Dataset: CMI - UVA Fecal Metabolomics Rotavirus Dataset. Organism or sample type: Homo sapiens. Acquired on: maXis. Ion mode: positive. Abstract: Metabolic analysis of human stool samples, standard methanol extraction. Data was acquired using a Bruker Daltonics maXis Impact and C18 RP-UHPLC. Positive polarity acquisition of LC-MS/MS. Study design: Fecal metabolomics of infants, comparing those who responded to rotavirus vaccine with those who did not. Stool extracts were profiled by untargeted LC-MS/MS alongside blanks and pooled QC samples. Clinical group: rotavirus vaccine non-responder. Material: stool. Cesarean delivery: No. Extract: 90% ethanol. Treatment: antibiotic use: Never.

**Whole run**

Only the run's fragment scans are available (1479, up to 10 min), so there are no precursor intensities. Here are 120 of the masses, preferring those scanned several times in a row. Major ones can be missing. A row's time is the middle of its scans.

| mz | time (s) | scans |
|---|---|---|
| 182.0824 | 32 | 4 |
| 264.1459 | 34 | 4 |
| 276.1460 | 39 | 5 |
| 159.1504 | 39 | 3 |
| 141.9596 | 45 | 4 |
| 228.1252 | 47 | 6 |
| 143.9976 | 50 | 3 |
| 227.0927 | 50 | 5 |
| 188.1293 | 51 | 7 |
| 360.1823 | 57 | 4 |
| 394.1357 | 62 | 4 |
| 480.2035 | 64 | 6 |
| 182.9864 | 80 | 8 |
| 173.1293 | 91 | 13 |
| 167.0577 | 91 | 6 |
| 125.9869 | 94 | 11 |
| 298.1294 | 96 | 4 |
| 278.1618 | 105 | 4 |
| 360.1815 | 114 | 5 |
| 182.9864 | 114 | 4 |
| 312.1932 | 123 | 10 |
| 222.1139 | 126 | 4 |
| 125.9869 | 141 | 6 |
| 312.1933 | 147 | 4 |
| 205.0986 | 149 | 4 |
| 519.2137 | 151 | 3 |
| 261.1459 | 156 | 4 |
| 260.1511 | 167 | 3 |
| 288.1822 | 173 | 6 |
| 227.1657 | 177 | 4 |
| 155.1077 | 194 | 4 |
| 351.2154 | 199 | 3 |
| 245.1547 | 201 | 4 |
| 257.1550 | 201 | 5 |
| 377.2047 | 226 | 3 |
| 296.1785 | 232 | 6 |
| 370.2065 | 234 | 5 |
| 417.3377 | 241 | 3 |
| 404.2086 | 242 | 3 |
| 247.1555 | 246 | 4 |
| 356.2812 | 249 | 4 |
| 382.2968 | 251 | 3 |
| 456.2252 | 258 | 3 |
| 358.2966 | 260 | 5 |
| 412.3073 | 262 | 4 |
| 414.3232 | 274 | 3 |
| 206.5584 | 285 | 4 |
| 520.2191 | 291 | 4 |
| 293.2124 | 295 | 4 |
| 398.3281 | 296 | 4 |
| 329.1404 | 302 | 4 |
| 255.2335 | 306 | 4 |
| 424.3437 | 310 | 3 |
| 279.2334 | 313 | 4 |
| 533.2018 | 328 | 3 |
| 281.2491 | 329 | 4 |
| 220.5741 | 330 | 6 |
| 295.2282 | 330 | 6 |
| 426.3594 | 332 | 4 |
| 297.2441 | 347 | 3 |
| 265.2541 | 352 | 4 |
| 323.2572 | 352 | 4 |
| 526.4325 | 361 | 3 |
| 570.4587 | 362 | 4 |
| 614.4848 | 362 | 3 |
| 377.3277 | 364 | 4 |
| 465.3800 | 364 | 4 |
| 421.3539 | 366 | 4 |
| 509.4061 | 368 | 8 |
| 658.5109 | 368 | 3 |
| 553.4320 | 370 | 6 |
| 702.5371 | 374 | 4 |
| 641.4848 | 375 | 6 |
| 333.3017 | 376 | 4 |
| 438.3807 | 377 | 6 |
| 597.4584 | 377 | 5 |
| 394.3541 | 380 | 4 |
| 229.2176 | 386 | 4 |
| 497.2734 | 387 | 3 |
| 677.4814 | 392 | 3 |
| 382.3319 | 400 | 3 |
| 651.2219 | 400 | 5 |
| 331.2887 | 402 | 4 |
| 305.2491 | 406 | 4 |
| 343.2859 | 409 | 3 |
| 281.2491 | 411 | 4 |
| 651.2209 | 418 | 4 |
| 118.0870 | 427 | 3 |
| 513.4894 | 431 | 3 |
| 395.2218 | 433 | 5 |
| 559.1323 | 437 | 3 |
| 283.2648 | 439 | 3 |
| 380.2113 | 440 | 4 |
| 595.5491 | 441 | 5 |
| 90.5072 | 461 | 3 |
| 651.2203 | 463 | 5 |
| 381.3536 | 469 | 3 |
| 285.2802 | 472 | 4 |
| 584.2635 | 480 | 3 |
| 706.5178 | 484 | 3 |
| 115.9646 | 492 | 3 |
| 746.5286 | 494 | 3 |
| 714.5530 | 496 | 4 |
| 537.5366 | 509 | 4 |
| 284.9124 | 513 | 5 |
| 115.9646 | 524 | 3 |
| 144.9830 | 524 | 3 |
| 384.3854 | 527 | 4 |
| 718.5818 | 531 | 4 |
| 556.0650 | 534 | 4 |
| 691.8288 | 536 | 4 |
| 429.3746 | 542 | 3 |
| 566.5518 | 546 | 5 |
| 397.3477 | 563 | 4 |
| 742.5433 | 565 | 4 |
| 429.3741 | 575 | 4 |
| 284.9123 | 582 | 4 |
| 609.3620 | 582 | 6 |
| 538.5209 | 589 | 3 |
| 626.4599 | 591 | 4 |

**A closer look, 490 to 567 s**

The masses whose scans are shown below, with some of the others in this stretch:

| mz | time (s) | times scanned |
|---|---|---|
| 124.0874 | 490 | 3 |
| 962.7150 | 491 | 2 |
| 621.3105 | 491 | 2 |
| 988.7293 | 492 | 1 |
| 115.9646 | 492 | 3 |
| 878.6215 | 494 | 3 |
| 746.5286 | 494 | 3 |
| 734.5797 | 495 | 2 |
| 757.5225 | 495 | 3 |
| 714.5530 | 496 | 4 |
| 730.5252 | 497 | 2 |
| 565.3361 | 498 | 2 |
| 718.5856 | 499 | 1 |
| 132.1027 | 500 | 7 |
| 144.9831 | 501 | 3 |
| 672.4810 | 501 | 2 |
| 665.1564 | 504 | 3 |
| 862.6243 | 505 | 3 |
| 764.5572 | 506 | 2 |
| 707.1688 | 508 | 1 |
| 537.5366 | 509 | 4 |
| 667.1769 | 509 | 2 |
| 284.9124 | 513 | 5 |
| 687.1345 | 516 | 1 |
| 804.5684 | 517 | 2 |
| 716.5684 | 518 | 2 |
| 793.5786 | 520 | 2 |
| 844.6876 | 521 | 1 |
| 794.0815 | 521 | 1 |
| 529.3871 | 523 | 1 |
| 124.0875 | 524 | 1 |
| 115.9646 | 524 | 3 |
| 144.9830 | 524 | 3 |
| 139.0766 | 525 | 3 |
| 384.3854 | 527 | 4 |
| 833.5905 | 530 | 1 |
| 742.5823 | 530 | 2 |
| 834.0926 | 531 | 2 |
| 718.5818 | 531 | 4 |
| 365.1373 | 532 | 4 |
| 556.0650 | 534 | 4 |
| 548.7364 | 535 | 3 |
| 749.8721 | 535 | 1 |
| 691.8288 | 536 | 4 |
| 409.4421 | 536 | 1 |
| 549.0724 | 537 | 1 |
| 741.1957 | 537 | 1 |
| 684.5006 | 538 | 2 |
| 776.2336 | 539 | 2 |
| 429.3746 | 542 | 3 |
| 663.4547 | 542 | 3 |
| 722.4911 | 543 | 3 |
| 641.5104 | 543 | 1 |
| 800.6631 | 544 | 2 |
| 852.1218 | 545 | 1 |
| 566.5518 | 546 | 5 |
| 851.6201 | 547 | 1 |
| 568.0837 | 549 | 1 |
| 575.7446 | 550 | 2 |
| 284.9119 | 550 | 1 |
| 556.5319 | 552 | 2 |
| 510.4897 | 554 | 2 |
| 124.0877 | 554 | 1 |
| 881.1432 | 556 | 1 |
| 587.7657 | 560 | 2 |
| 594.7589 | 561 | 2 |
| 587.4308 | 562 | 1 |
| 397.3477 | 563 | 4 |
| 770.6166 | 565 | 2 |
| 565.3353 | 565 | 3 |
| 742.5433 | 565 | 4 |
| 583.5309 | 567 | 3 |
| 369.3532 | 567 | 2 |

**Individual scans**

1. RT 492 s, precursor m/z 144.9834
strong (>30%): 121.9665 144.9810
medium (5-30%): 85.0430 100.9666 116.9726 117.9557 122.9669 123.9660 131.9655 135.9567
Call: Likely inorganic or metal-containing ion. (p = 0.80)

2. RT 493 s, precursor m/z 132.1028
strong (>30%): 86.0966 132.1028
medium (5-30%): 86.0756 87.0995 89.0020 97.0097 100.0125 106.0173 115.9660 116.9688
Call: Likely formula C6H13NO2 ([M+H]+, ion C6H14NO2+). (p = 0.93). Class: Carboxylic acids and derivatives. This scan alone may not settle the call.
Candidates for C6H13NO2 [M+H]+, with the chance of each:
Leucine, CC(C)CC(N)C(=O)O: 0.47
Isoleucine, CCC(C)C(N)C(=O)O: 0.06
other: 0.47
Fragment ions:
86.0966 C5H12N+
132.1028 C6H14NO2+ precursor

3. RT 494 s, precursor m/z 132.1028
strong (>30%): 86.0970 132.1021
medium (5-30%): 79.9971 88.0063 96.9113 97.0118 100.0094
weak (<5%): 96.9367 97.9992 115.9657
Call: Likely formula C6H13NO2 ([M+H]+, ion C6H14NO2+). (p = 0.93). Class: Carboxylic acids and derivatives. This scan alone may not settle the call.
Candidates for C6H13NO2 [M+H]+, with the chance of each:
Leucine, CC(C)CC(N)C(=O)O: 0.47
Isoleucine, CCC(C)C(N)C(=O)O: 0.06
other: 0.47
Fragment ions:
86.0970 C5H12N+
132.1021 C6H14NO2+ precursor

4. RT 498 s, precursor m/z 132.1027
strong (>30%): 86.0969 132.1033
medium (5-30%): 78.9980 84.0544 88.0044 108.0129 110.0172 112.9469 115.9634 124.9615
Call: Likely formula C6H13NO2 ([M+H]+, ion C6H14NO2+). (p = 0.96). Class: Carboxylic acids and derivatives.
Candidates for C6H13NO2 [M+H]+, with the chance of each:
Leucine, CC(C)CC(N)C(=O)O: 0.09
Isoleucine, CCC(C)C(N)C(=O)O: 0.05
other: 0.86
Fragment ions:
86.0969 C5H12N+
132.1033 C6H14NO2+ precursor

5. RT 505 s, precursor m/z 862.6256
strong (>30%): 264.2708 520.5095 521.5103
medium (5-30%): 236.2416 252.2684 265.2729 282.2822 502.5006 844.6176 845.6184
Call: Lipid Hex2Cer 18:1;O2/16:0 (C46H87NO13, [M+H]+), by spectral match.
Fragment ions:
264.2708 C18H34N+
282.2822 C18H36NO+
502.5006 C34H64NO+
520.5095 C34H66NO2+
844.6176 C46H86NO12+

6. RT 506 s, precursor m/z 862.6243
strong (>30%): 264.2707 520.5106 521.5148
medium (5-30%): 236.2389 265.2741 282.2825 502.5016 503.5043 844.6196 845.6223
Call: C46H87NO13, seen as [M+H]+: Hex2Cer 18:1;O2/16:0.
Fragment ions:
264.2707 C18H34N+
502.5016 C34H64NO+
520.5106 C34H66NO2+
844.6196 C46H86NO12+
845.6223 C46H87NO12+•

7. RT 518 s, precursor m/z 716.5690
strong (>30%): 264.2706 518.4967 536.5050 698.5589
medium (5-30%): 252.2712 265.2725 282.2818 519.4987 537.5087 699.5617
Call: Likely formula C40H77NO9 ([M+H]+, ion C40H78NO9+). (p = 0.99).
Fragment ions:
252.2712 C17H34N+
264.2706 C18H34N+
282.2818 C18H36NO+
518.4967 C34H64NO2+
536.5050 C34H66NO3+
698.5589 C40H76NO8+

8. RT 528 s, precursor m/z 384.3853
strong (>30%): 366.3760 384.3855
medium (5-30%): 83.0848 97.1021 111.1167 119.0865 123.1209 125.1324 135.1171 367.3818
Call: Ion formula C24H50NO2+; adduct and structure open.

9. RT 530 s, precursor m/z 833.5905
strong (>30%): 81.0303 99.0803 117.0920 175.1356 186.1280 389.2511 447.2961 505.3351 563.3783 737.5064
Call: Small ions: 117.0920 C6H13O2+. No formula scored well. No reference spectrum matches.

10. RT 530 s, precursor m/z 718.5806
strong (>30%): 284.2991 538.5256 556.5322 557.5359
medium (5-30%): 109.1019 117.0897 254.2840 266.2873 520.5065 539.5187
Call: Small ions: 109.1019 C8H13+. No formula scored well. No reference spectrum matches.

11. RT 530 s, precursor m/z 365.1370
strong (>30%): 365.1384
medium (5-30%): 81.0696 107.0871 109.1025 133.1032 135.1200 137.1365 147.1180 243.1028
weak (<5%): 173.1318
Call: Ion formula probably C20H22NaO5+.

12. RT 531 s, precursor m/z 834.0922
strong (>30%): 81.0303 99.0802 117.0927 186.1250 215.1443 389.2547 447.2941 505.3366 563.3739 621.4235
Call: No formula scored well. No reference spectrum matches.

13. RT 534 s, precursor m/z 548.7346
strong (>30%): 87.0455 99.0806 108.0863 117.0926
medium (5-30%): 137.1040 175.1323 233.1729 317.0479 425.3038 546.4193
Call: No formula scored well. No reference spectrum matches.

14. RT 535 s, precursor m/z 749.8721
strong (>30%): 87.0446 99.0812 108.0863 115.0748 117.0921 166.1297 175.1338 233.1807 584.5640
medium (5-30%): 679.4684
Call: Small ions: 117.0921 C6H13O2+, 99.0812 C6H11O+, 87.0446 C4H7O2+. No formula scored well. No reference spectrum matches.

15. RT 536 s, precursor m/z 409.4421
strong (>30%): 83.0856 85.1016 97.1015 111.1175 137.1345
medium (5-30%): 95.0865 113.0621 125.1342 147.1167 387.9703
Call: Small ions: 111.1175 C8H15+, 97.1015 C7H13+, 95.0865 C7H11+, 85.1016 C6H13+, 83.0856 C6H11+. No formula scored well. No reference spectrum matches.

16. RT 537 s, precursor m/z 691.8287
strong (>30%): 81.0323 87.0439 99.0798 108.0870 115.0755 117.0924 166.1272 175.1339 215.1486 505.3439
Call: Small ions: 117.0924 C6H13O2+, 87.0439 C4H7O2+. No formula scored well. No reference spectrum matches.

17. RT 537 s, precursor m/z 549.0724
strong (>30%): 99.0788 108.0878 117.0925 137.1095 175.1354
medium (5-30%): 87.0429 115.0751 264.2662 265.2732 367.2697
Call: No formula scored well. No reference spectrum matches.

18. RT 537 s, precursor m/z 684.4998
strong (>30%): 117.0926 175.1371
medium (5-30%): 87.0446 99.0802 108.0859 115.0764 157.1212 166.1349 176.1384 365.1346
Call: Small ions: 115.0764 C6H11O2+, 87.0446 C4H7O2+. No formula scored well. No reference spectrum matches.

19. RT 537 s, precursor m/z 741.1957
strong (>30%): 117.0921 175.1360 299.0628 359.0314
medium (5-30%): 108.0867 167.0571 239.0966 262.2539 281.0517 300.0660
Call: Small ions: 117.0921 C6H13O2+. No formula scored well. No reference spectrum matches.

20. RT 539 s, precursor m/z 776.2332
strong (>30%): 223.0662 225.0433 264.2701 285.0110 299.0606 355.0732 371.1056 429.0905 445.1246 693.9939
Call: Likely siloxane background ion. This scan alone may not settle the call. (p = 0.93)

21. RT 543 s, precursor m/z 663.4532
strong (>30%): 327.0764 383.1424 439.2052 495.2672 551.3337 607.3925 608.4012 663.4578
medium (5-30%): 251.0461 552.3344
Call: Ion formula C42H64O4P+; adduct and structure open. This scan alone may not settle the call. (p = 0.94).
Candidates for C42H63O4P [M+H]+, with the chance of each:
Tris(2,4-di-tert-butylphenyl)phosphate, CC(C)(C)c1ccc(OP(=O)(Oc2ccc(C(C)(C)C)cc2C(C)(C)C)Oc2ccc(C(C)(C)C)cc2C(C)(C)C)c(C(C)(C)C)c1: 0.16
other: 0.84
Fragment ions:
383.1424 C22H24O4P+
439.2052 C26H32O4P+
495.2672 C30H40O4P+
551.3337 C34H48O4P+
607.3925 C38H56O4P+
608.4012 C38H57O4P+•
663.4578 C42H64O4P+ precursor

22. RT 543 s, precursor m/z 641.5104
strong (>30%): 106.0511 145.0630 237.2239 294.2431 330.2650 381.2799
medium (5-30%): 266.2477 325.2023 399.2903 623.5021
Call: Likely formula C36H68N2O7 ([M+H]+, ion C36H69N2O7+).

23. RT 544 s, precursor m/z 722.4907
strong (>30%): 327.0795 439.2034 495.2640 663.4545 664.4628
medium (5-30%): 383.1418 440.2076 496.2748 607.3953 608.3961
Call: Ion formula probably C44H69NO5P+. (p = 0.58).
Fragment ions:
327.0795 C18H16O4P+
383.1418 C22H24O4P+
439.2034 C26H32O4P+
496.2748 C30H41O4P+•
607.3953 C38H56O4P+
663.4545 C42H64O4P+
664.4628 C42H65O4P+•

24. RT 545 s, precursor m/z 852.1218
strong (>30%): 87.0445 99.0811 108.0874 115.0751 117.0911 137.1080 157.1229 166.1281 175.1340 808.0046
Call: Small ions: 137.1080 C8H13N2+, 99.0811 C6H11O+, 87.0445 C4H7O2+. No formula scored well. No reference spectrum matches.

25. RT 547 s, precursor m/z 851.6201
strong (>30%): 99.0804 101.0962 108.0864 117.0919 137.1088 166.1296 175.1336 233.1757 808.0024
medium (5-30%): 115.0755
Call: Small ions: 137.1088 C8H13N2+, 117.0919 C6H13O2+. No formula scored well. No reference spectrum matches.

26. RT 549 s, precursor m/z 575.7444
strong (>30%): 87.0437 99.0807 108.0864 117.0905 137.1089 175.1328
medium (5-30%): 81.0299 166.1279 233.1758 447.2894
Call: Small ions: 137.1089 C8H13N2+, 87.0437 C4H7O2+. No formula scored well. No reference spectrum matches.

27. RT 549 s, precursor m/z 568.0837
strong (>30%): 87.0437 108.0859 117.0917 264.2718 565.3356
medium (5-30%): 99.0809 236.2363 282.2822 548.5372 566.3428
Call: Small ions: 117.0917 C6H13O2+, 87.0437 C4H7O2+. No formula scored well. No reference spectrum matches.

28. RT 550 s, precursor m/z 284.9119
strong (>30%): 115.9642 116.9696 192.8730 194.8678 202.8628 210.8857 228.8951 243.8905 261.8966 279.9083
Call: Likely inorganic or metal-containing ion. (p = 0.65)

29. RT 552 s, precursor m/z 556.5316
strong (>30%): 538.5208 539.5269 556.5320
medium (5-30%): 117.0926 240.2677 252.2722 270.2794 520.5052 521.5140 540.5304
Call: Likely formula C34H69NO4 ([M+H]+, ion C34H70NO4+). (p = 0.91). Class: Sphingolipids. This scan alone may not settle the call.
Fragment ions:
117.0926 C6H13O2+
270.2794 C17H36NO+
538.5208 C34H68NO3+
556.5320 C34H70NO4+ precursor

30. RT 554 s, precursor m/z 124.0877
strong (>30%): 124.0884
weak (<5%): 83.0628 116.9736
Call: Ion formula C6H10N3+; adduct and structure open. This scan alone may not settle the call.

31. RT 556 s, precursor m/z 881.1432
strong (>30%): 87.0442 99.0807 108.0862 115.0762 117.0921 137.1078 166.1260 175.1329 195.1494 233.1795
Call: Small ions: 137.1078 C8H13N2+, 117.0921 C6H13O2+, 115.0762 C6H11O2+, 87.0442 C4H7O2+. No formula scored well. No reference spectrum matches.

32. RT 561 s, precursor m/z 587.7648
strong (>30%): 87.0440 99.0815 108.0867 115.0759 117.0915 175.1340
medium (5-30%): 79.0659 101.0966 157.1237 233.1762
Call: Small ions: 157.1237 C9H17O2+, 101.0966 C6H13O+, 99.0815 C6H11O+, 87.0440 C4H7O2+. No formula scored well. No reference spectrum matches.

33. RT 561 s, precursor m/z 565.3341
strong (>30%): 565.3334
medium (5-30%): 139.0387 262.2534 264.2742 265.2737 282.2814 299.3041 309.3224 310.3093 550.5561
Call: No formula scored well. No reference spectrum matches.

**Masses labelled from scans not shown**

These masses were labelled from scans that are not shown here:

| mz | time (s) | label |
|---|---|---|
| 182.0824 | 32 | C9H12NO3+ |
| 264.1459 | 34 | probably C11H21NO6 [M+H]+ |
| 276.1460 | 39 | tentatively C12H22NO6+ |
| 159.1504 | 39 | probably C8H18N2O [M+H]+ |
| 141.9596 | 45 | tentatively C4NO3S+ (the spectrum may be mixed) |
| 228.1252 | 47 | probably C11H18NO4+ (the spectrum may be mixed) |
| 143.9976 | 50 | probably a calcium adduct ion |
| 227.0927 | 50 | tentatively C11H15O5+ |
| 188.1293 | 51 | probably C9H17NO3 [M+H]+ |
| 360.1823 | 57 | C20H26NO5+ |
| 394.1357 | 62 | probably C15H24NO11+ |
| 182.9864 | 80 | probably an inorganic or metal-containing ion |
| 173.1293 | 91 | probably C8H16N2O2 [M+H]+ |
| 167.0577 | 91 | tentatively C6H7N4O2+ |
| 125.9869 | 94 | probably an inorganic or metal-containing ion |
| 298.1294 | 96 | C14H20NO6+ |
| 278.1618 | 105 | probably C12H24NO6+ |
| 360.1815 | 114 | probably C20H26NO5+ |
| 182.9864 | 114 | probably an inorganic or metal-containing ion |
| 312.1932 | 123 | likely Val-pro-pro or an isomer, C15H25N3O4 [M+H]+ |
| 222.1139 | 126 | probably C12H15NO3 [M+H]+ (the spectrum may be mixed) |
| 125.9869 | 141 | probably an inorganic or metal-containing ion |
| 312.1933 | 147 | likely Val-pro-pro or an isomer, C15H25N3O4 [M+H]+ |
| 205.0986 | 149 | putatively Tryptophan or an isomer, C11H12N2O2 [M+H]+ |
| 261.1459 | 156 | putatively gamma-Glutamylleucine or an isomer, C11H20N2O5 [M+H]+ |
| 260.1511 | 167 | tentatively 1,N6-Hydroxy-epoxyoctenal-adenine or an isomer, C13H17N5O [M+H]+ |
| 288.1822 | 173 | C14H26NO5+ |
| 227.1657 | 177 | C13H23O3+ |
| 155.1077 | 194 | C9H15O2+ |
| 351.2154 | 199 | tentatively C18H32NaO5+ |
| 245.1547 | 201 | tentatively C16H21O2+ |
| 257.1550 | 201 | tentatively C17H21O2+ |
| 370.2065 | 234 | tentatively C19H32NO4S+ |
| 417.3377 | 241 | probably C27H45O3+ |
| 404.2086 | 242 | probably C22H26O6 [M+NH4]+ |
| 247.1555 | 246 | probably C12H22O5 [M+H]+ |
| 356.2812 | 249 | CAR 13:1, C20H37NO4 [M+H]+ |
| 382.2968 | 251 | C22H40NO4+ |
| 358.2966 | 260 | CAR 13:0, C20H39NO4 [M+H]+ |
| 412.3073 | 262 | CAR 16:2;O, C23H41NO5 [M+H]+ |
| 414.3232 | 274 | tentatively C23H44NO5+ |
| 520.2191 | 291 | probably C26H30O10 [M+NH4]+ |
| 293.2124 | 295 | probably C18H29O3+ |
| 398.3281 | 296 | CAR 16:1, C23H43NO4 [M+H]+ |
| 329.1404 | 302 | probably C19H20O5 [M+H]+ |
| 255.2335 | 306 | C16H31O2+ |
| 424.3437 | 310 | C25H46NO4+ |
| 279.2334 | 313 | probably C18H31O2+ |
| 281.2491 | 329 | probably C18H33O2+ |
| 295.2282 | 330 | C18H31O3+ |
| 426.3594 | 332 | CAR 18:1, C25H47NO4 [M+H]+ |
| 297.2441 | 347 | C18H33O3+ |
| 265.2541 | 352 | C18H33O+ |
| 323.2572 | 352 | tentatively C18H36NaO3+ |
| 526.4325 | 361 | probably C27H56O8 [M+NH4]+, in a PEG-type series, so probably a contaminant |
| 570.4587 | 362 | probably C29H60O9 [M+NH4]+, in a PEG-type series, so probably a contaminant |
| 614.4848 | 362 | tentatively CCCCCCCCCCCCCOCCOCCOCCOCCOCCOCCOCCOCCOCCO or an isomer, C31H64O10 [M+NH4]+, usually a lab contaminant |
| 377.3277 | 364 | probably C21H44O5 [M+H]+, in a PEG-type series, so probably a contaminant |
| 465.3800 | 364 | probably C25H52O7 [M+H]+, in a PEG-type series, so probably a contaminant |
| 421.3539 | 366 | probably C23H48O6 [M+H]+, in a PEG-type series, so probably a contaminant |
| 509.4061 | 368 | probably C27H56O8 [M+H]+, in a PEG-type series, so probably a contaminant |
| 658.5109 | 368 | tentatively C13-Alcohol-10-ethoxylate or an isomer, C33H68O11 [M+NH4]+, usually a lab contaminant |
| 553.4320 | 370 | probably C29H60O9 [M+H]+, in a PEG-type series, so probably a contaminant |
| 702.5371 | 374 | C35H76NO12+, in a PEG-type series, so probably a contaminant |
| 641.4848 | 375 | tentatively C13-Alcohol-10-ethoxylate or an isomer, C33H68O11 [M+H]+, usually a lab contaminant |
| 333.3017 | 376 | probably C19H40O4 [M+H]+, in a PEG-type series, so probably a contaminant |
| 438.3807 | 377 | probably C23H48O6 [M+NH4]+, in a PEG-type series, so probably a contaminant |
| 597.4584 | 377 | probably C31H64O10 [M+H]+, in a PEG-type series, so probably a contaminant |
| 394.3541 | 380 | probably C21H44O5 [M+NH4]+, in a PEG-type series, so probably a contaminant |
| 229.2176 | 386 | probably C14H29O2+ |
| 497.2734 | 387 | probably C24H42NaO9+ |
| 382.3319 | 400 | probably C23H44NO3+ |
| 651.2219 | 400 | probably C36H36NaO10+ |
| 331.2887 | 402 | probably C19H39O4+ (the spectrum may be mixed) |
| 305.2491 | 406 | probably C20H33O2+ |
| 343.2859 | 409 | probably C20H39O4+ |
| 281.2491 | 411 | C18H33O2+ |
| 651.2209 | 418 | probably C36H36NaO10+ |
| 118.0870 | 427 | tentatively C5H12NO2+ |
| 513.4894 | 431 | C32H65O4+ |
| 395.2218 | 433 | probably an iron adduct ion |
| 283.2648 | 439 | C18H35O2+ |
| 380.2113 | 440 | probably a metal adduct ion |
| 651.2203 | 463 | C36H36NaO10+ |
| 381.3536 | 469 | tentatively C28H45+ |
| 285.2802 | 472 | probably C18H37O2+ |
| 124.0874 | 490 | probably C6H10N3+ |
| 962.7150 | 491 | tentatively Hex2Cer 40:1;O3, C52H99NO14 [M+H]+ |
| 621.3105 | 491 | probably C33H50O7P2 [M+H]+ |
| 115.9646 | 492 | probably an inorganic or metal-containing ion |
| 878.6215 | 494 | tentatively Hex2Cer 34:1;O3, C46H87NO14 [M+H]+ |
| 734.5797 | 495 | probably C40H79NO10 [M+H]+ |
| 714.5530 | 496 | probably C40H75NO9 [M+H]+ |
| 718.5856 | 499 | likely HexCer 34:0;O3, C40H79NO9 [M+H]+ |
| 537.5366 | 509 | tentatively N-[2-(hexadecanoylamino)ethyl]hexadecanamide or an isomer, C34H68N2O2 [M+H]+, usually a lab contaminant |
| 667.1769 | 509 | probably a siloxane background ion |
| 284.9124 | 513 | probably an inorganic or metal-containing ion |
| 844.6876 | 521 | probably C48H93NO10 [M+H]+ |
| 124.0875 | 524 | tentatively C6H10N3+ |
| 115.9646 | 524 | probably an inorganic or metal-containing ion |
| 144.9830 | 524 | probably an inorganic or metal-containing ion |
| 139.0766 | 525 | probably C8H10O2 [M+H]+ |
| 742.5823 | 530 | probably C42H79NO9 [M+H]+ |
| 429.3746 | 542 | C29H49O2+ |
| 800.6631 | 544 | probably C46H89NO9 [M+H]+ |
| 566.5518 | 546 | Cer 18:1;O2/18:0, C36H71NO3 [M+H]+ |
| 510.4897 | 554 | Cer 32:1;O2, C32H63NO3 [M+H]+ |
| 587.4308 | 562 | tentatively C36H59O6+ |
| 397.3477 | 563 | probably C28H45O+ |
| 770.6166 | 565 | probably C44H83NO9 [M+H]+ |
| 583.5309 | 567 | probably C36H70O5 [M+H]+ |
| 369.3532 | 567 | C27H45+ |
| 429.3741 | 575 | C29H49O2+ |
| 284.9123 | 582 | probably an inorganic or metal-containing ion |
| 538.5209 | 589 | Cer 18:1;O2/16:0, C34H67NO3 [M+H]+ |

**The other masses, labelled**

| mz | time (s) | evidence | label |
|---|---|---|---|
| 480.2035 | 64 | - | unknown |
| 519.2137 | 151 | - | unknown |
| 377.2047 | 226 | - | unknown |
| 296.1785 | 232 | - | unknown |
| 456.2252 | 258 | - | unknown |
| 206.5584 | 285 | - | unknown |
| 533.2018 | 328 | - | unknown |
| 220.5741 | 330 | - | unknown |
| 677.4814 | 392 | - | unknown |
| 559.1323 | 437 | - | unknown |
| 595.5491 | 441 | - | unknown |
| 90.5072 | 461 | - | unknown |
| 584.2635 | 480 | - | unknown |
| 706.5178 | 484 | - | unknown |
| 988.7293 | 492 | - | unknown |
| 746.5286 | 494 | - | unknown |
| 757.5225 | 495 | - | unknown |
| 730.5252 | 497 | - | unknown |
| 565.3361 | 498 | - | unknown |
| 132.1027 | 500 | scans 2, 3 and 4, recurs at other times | probably C6H13NO2 [M+H]+ (perhaps background, or a peak's tail) |
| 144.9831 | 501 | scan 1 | probably an inorganic or metal-containing ion |
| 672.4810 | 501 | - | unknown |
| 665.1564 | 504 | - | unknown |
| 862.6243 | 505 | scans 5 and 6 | putatively Hex2Cer 18:1;O2/16:0, C46H87NO13 [M+H]+ |
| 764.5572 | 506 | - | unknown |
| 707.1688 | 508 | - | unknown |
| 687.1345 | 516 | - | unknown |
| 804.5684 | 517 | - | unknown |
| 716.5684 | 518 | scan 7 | probably C40H77NO9 [M+H]+ |
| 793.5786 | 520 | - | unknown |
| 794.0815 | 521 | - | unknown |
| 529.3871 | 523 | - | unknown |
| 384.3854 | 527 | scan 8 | probably C24H50NO2+ |
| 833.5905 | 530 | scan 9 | unknown |
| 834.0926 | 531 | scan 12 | unknown |
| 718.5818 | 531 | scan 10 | unknown |
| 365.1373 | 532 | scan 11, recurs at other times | tentatively C20H22NaO5+ (perhaps background, or a peak's tail) |
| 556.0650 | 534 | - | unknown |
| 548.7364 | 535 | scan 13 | unknown |
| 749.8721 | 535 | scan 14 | unknown |
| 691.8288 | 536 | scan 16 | unknown |
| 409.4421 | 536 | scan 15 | unknown |
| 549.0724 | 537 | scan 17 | unknown |
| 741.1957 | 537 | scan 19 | unknown |
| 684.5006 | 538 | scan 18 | unknown |
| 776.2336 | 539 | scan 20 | probably a siloxane background ion |
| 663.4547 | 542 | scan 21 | probably C42H64O4P+ |
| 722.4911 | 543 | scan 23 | tentatively C44H69NO5P+ |
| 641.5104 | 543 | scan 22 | probably C36H68N2O7 [M+H]+ |
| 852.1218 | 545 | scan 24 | unknown |
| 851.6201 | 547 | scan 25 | unknown |
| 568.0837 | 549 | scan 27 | unknown |
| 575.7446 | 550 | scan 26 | unknown |
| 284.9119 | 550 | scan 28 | probably an inorganic or metal-containing ion |
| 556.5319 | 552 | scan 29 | probably C34H69NO4 [M+H]+ |
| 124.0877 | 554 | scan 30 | probably C6H10N3+ |
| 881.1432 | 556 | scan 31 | unknown |
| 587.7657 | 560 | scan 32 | unknown |
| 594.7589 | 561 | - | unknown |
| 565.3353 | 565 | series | likely a PEG-type polymer or detergent, in a series 44.026 Da apart in neutral mass |
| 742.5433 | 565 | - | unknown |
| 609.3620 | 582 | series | likely a PEG-type polymer or detergent, in a series 44.026 Da apart in neutral mass |
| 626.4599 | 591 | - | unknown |